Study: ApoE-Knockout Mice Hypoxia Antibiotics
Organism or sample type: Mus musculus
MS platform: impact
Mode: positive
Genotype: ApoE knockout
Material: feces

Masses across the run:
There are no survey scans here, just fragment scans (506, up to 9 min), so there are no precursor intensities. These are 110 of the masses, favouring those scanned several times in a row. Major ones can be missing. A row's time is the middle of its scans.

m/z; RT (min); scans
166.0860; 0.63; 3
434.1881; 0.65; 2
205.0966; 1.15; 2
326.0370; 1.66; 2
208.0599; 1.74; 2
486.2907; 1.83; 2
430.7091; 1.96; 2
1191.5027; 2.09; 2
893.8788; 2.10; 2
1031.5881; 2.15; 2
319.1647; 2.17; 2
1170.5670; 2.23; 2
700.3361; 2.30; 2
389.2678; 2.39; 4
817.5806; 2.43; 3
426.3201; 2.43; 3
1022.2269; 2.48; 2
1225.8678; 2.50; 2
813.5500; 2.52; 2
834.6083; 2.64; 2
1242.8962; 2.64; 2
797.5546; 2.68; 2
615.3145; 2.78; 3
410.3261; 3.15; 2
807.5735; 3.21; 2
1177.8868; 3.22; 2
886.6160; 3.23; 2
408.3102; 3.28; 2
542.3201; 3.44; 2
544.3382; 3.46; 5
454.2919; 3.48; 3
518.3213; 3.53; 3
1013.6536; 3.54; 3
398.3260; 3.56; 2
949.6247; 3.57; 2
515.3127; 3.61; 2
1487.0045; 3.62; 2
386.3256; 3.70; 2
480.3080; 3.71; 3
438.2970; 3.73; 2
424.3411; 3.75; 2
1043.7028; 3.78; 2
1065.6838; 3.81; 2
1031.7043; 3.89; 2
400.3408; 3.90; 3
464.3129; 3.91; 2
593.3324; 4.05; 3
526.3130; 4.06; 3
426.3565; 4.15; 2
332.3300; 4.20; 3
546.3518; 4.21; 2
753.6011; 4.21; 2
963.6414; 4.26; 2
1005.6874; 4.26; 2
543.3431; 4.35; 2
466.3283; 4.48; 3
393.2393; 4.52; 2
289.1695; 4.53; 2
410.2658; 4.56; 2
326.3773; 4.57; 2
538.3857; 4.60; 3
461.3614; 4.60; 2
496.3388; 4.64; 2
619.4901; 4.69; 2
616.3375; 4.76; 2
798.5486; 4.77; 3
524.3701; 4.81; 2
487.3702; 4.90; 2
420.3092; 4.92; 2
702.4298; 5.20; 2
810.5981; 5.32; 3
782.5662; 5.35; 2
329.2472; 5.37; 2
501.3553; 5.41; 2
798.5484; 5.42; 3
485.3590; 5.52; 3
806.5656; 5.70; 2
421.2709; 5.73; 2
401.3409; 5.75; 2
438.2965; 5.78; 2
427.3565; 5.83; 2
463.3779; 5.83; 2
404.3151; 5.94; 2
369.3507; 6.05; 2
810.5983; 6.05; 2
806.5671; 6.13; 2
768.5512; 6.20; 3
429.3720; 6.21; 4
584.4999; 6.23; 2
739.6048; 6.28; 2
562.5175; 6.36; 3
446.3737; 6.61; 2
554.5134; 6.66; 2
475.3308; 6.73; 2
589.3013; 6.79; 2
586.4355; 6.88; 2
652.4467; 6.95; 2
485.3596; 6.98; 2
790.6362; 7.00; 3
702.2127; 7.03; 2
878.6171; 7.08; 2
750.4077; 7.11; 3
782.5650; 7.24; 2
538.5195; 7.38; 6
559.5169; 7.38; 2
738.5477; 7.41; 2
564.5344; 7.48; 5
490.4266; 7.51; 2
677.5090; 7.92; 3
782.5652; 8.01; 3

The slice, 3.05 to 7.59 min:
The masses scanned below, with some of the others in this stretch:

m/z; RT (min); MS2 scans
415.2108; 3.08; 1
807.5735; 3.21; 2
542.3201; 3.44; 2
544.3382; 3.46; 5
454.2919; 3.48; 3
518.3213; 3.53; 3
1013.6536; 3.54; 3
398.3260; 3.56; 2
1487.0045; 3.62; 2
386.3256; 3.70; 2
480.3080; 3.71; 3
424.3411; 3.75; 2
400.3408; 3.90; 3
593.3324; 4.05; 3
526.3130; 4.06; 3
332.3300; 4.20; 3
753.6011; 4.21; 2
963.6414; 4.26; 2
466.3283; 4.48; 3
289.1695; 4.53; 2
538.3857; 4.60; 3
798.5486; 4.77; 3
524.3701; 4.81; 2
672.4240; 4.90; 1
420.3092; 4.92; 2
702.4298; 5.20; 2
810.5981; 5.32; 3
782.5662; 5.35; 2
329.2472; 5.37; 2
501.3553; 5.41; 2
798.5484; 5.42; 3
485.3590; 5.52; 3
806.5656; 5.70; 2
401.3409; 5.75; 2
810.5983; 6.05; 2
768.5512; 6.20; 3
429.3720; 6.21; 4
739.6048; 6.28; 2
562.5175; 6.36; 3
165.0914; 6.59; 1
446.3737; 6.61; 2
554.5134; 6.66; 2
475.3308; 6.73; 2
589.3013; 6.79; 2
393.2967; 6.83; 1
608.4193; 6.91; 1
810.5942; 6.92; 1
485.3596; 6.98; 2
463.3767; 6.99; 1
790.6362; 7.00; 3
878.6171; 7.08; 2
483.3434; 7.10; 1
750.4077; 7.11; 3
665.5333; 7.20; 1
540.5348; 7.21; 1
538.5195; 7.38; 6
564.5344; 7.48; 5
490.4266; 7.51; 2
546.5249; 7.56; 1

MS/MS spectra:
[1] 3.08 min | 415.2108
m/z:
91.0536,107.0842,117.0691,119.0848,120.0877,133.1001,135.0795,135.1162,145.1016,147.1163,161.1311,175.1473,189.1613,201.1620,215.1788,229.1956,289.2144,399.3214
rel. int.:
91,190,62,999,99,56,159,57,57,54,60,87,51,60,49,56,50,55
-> The ion is C24H31O6+. Estimated probability 0.98.
Assigned peaks: 215.1788: C16H23+; 201.1620: C15H21+; 175.1473: C13H19+; 161.1311: C12H17+; 147.1163: C11H15+; 135.1162: C10H15+; 135.0795: C9H11O+; 133.1001: C10H13+; 119.0848: C9H11+; 117.0691: C9H9+; 107.0842: C8H11+; 91.0536: C7H7+

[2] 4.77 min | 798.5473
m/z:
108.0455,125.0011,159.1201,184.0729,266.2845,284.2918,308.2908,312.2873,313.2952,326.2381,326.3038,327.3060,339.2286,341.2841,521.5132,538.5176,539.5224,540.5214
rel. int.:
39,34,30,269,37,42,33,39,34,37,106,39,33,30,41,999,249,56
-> Likely formula C40H80NO12P ([M+H]+, ion C40H81NO12P+). Estimated probability 0.90.
Assigned peaks: 538.5176: C34H68NO3+; 326.3038: C20H40NO2+; 184.0729: C5H15NO4P+

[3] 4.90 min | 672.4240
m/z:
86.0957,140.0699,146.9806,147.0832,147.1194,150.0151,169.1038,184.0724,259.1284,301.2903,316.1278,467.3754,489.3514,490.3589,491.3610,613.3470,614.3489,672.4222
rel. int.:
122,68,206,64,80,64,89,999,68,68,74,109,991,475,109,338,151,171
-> The ion is C33H64NNaO9P+. Estimated probability 0.99. Likely class: Glycerophospholipids.
Assigned peaks: 672.4222: C33H64NNaO9P+ precursor; 613.3470: C30H55NaO9P+ loss of C3H9N; 490.3589: C24H54NNaO5P+; 489.3514: C28H50NaO5+; 316.1278: C12H24NNaO5P+; 150.0151: C5H5NNaO3+; 146.9806: C2H5NaO4P+; 140.0699: C7H10NO2+; 86.0957: C5H12N+

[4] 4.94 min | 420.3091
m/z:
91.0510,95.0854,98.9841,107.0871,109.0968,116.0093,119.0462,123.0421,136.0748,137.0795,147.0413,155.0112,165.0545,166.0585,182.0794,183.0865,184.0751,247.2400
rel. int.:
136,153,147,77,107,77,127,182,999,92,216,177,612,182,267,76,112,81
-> Likely formula C25H41NO4 ([M+H]+, ion C25H42NO4+). Estimated probability 0.93. Likely class: Carboxylic acids and derivatives.
Assigned peaks: 247.2400: C18H31+; 184.0751: C12H10NO+; 182.0794: C9H12NO3+; 165.0545: C9H9O3+; 136.0748: C8H10NO+; 95.0854: C7H11+

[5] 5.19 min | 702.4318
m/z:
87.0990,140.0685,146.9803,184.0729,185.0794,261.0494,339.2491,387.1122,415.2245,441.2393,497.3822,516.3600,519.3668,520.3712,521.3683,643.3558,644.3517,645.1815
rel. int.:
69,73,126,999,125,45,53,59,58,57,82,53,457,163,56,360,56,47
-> The ion is C34H66NNaO10P+. Estimated probability 0.97.
Assigned peaks: 644.3517: C30H56NNaO10P+ loss of C4H10; 643.3558: C31H57NaO10P+ loss of C3H9N; 519.3668: C31H51O6+; 516.3600: C31H51NO3P+; 497.3822: C29H53O6+; 415.2245: C21H36O6P+; 339.2491: C18H36NaO4+; 261.0494: C8H15NaO6P+; 185.0794: C9H13O4+; 146.9803: C2H5NaO4P+; 140.0685: C5H11NNaO2+

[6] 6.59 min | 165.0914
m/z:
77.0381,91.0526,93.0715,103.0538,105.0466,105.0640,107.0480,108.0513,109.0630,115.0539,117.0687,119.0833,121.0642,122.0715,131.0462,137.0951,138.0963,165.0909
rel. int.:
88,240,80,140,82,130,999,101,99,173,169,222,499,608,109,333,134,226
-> Likely formula C10H12O2 ([M+H]+, ion C10H13O2+). Estimated probability 0.96.
Assigned peaks: 165.0909: C10H13O2+ precursor; 137.0951: C9H13O+ loss of CO; 122.0715: C8H10O+•; 121.0642: C8H9O+ loss of C2H4O; 117.0687: C9H9+ loss of CH4O2; 115.0539: C9H7+; 107.0480: C7H7O+ loss of C3H6O; 103.0538: C8H7+ loss of C2H6O2; 77.0381: C6H5+ loss of C4H8O2

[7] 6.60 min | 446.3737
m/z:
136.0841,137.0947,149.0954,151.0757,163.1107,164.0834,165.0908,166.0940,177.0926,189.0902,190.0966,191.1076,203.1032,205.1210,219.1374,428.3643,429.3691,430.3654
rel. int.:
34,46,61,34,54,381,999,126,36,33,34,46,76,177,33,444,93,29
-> Tentative formulas, best first: C25H53NO3P+ 0.17. By mass alone: 165.0908 C10H13O2+, 149.0954 C10H13O+.

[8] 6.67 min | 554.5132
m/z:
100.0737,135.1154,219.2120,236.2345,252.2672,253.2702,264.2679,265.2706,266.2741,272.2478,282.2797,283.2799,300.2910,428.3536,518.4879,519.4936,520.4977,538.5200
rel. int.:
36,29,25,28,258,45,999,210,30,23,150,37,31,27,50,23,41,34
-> Probably Cer 34:1;O3, C34H67NO4, as [M+H]+. A better scan would help confirm this. Estimated probability 0.71.
Assigned peaks: 264.2679: C18H34N+; 252.2672: C17H34N+

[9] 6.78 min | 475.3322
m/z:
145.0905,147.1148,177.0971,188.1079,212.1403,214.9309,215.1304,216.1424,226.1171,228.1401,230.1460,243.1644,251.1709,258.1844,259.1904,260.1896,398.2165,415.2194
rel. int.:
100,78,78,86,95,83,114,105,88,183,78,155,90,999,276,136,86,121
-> Ion formula probably C31H43N2O2+. A better scan would help confirm this. Estimated probability 0.61.
Assigned peaks: 258.1844: C17H24NO+; 215.1304: C14H17NO+•

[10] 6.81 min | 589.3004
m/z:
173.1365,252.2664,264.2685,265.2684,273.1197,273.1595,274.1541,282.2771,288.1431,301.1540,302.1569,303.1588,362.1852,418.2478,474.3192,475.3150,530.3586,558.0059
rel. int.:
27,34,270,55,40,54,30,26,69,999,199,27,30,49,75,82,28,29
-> Ion formula probably C33H41N4O6+. Estimated probability 0.54.
Assigned peaks: 418.2478: C26H32N3O2+; 301.1540: C17H21N2O3+; 288.1431: C13H22NO6+; 273.1595: C16H21N2O2+

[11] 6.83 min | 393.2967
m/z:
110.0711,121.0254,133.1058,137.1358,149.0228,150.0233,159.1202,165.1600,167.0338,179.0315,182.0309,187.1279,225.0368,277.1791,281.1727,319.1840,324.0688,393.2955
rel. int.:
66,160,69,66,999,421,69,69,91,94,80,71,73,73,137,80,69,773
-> The ion is C22H42NaO4+. A better scan would help confirm this.

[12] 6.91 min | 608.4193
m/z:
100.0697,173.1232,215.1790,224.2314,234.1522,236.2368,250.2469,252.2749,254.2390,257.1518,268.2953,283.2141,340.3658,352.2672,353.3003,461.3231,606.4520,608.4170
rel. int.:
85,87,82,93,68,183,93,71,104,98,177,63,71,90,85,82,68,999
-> Ion formula probably C36H60NNaO3P+. This ion alone may not settle the call.

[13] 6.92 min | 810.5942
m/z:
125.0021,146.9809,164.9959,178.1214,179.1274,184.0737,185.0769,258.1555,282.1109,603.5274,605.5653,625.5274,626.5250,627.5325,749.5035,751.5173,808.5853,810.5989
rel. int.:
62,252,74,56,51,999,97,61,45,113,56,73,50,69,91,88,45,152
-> The ion is C46H85NO8P+. A better scan would help confirm this.

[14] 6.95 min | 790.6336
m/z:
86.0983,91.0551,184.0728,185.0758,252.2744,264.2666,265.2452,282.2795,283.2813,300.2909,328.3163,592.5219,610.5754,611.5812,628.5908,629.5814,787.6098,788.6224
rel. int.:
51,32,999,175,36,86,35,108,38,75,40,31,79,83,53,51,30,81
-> Ion formula probably C44H89NO8P+. Estimated probability 0.84.
Assigned peaks: 629.5814: C42H77O3+; 610.5754: C38H76NO4+; 264.2666: C18H34N+; 184.0728: C5H15NO4P+

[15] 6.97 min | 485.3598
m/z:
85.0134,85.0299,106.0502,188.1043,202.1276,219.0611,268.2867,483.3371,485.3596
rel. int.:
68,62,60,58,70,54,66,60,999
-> Ion formula probably C29H50NaO4+. This ion alone may not settle the call.

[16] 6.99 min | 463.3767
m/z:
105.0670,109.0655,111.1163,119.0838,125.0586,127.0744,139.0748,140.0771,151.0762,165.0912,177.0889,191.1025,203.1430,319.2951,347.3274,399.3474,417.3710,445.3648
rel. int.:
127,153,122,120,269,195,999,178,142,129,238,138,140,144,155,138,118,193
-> Ion formula probably C29H51O4+. Estimated probability 0.80.
Candidates for C29H50O4 [M+H]+, with the chance of each: Alpha-Tocospiro A, CC(=O)C1(O)C(C)=C(C)C(=O)C12CCC(C)(CCCC(C)CCCC(C)CCCC(C)C)O2: 0.23; (3beta,22R,23R,24S)-3,22,23-Trihydroxystigmastan-6-one, CCC(C(C)C)C(O)C(O)C(C)C1CCC2C3CC(=O)C4CC(O)CCC4(C)C3CCC12C: 0.08; 2-(2-phenoxyethoxy)henicosanoic acid, CCCCCCCCCCCCCCCCCCCC(OCCOc1ccccc1)C(=O)O: 0.04; something else: 0.65
Assigned peaks: 445.3648: C29H49O3+ loss of H2O; 417.3710: C28H49O2+ loss of CH2O2; 203.1430: C14H19O+; 165.0912: C10H13O2+; 139.0748: C8H11O2+; 127.0744: C7H11O2+; 125.0586: C7H9O2+; 111.1163: C8H15+

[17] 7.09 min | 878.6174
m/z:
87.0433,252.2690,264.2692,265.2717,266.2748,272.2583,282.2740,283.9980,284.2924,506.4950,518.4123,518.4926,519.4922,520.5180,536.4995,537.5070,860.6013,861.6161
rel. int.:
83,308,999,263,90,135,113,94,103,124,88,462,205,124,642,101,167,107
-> Ion formula probably C46H88NO14+. A better scan would help confirm this.

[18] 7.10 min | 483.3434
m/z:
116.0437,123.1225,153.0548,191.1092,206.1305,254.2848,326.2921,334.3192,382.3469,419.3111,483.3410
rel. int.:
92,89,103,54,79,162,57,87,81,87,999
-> Ion formula probably C29H48NaO4+. This ion alone may not settle the call.

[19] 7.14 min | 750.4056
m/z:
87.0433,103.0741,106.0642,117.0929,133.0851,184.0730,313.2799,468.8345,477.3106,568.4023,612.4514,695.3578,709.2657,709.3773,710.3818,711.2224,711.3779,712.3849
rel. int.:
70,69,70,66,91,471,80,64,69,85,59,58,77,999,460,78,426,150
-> By mass alone: 106.0642 C7H8N+, 87.0433 C4H7O2+.

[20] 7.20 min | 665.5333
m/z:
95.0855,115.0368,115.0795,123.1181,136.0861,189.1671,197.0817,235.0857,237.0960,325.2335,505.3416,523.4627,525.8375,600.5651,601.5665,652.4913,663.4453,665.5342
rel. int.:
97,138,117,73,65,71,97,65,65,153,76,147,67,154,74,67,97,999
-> By mass alone: 136.0861 C7H10N3+, 95.0855 C7H11+.

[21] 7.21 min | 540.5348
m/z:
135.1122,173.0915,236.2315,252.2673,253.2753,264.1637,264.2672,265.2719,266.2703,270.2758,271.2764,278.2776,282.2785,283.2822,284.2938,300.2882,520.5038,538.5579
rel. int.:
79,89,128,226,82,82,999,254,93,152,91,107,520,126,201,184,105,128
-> Ion formula probably C34H70NO3+. Estimated probability 0.78.
Assigned peaks: 300.2882: C18H38NO2+; 284.2938: C18H38NO+; 282.2785: C18H36NO+; 264.2672: C18H34N+; 252.2673: C17H34N+

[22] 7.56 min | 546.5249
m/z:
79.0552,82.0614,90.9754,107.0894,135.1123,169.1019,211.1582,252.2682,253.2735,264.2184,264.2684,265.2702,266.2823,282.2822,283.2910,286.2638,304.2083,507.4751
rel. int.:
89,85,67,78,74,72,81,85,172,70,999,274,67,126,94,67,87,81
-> Cer 18:1;O2/18:1, C36H69NO3, [M+H-H2O]+; ceramide by its class-specific fragments.
Assigned peaks: 266.2823: C18H36N+; 264.2684: C18H34N+; 252.2682: C17H34N+

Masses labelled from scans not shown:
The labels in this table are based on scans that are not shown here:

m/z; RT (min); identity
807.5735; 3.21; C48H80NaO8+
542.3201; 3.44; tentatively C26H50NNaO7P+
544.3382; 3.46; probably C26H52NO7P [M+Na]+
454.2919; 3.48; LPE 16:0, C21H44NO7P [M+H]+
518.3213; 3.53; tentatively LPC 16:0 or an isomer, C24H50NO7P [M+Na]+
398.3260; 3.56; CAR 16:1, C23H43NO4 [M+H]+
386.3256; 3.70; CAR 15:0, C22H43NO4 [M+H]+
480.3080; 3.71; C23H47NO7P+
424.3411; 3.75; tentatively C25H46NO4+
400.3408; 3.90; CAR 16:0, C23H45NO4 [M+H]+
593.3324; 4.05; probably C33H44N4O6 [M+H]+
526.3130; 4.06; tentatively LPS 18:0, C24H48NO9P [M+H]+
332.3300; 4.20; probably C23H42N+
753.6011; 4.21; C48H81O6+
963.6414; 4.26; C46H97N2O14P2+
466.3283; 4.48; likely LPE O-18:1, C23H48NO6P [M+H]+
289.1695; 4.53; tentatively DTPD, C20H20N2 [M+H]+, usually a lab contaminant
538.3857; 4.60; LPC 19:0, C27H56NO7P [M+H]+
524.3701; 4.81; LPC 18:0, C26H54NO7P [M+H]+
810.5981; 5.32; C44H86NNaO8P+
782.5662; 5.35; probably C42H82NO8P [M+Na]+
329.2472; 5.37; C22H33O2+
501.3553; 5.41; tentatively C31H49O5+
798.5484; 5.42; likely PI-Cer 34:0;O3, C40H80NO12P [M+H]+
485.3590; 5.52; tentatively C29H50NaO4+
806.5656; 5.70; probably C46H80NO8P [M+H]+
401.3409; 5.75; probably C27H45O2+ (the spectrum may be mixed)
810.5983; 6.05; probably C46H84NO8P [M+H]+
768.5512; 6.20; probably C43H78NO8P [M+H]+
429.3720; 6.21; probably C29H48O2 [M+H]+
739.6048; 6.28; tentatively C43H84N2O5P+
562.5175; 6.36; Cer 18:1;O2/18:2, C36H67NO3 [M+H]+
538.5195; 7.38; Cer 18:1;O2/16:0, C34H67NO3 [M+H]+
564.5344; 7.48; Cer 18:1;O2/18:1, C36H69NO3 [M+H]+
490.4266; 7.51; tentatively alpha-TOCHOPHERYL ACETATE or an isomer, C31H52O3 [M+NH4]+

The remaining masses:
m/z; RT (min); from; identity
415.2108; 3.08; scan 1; C24H31O6+
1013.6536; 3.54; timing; probably [2M+Na]+ of the molecule that gives 518.3213 (tentatively LPC 16:0 or an isomer)
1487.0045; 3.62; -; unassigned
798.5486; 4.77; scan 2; probably C40H80NO12P [M+H]+
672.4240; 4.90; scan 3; C33H64NNaO9P+
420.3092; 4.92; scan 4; probably C25H41NO4 [M+H]+
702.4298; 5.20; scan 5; C34H66NNaO10P+
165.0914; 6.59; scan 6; probably C10H12O2 [M+H]+
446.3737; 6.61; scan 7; unassigned
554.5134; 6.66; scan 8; likely Cer 34:1;O3, C34H67NO4 [M+H]+
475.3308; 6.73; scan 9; tentatively C31H43N2O2+
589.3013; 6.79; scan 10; tentatively C33H41N4O6+
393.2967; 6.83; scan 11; probably C22H42NaO4+
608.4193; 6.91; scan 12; tentatively C36H60NNaO3P+
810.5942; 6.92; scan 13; probably C46H85NO8P+
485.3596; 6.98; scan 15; tentatively C29H50NaO4+
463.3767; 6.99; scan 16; tentatively C29H51O4+
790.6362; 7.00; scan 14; tentatively C44H89NO8P+
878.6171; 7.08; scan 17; tentatively C46H88NO14+
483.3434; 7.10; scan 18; tentatively C29H48NaO4+
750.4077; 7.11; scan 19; unassigned
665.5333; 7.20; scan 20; unassigned
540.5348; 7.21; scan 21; tentatively C34H70NO3+
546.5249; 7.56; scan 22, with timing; probably [M+H-H2O]+ of the molecule that gives 564.5344 (Cer 18:1;O2/18:1)

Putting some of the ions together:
- At 3.53 min, 2 masses probably come from one molecule, tentatively LPC 16:0 or an isomer (C24H50NO7P): 518.3213 [M+Na]+ and 1013.6536 [2M+Na]+.
- At 7.48 min, 2 masses probably come from one molecule, Cer 18:1;O2/18:1 (C36H69NO3): 564.5344 [M+H]+ and 546.5249 [M+H-H2O]+.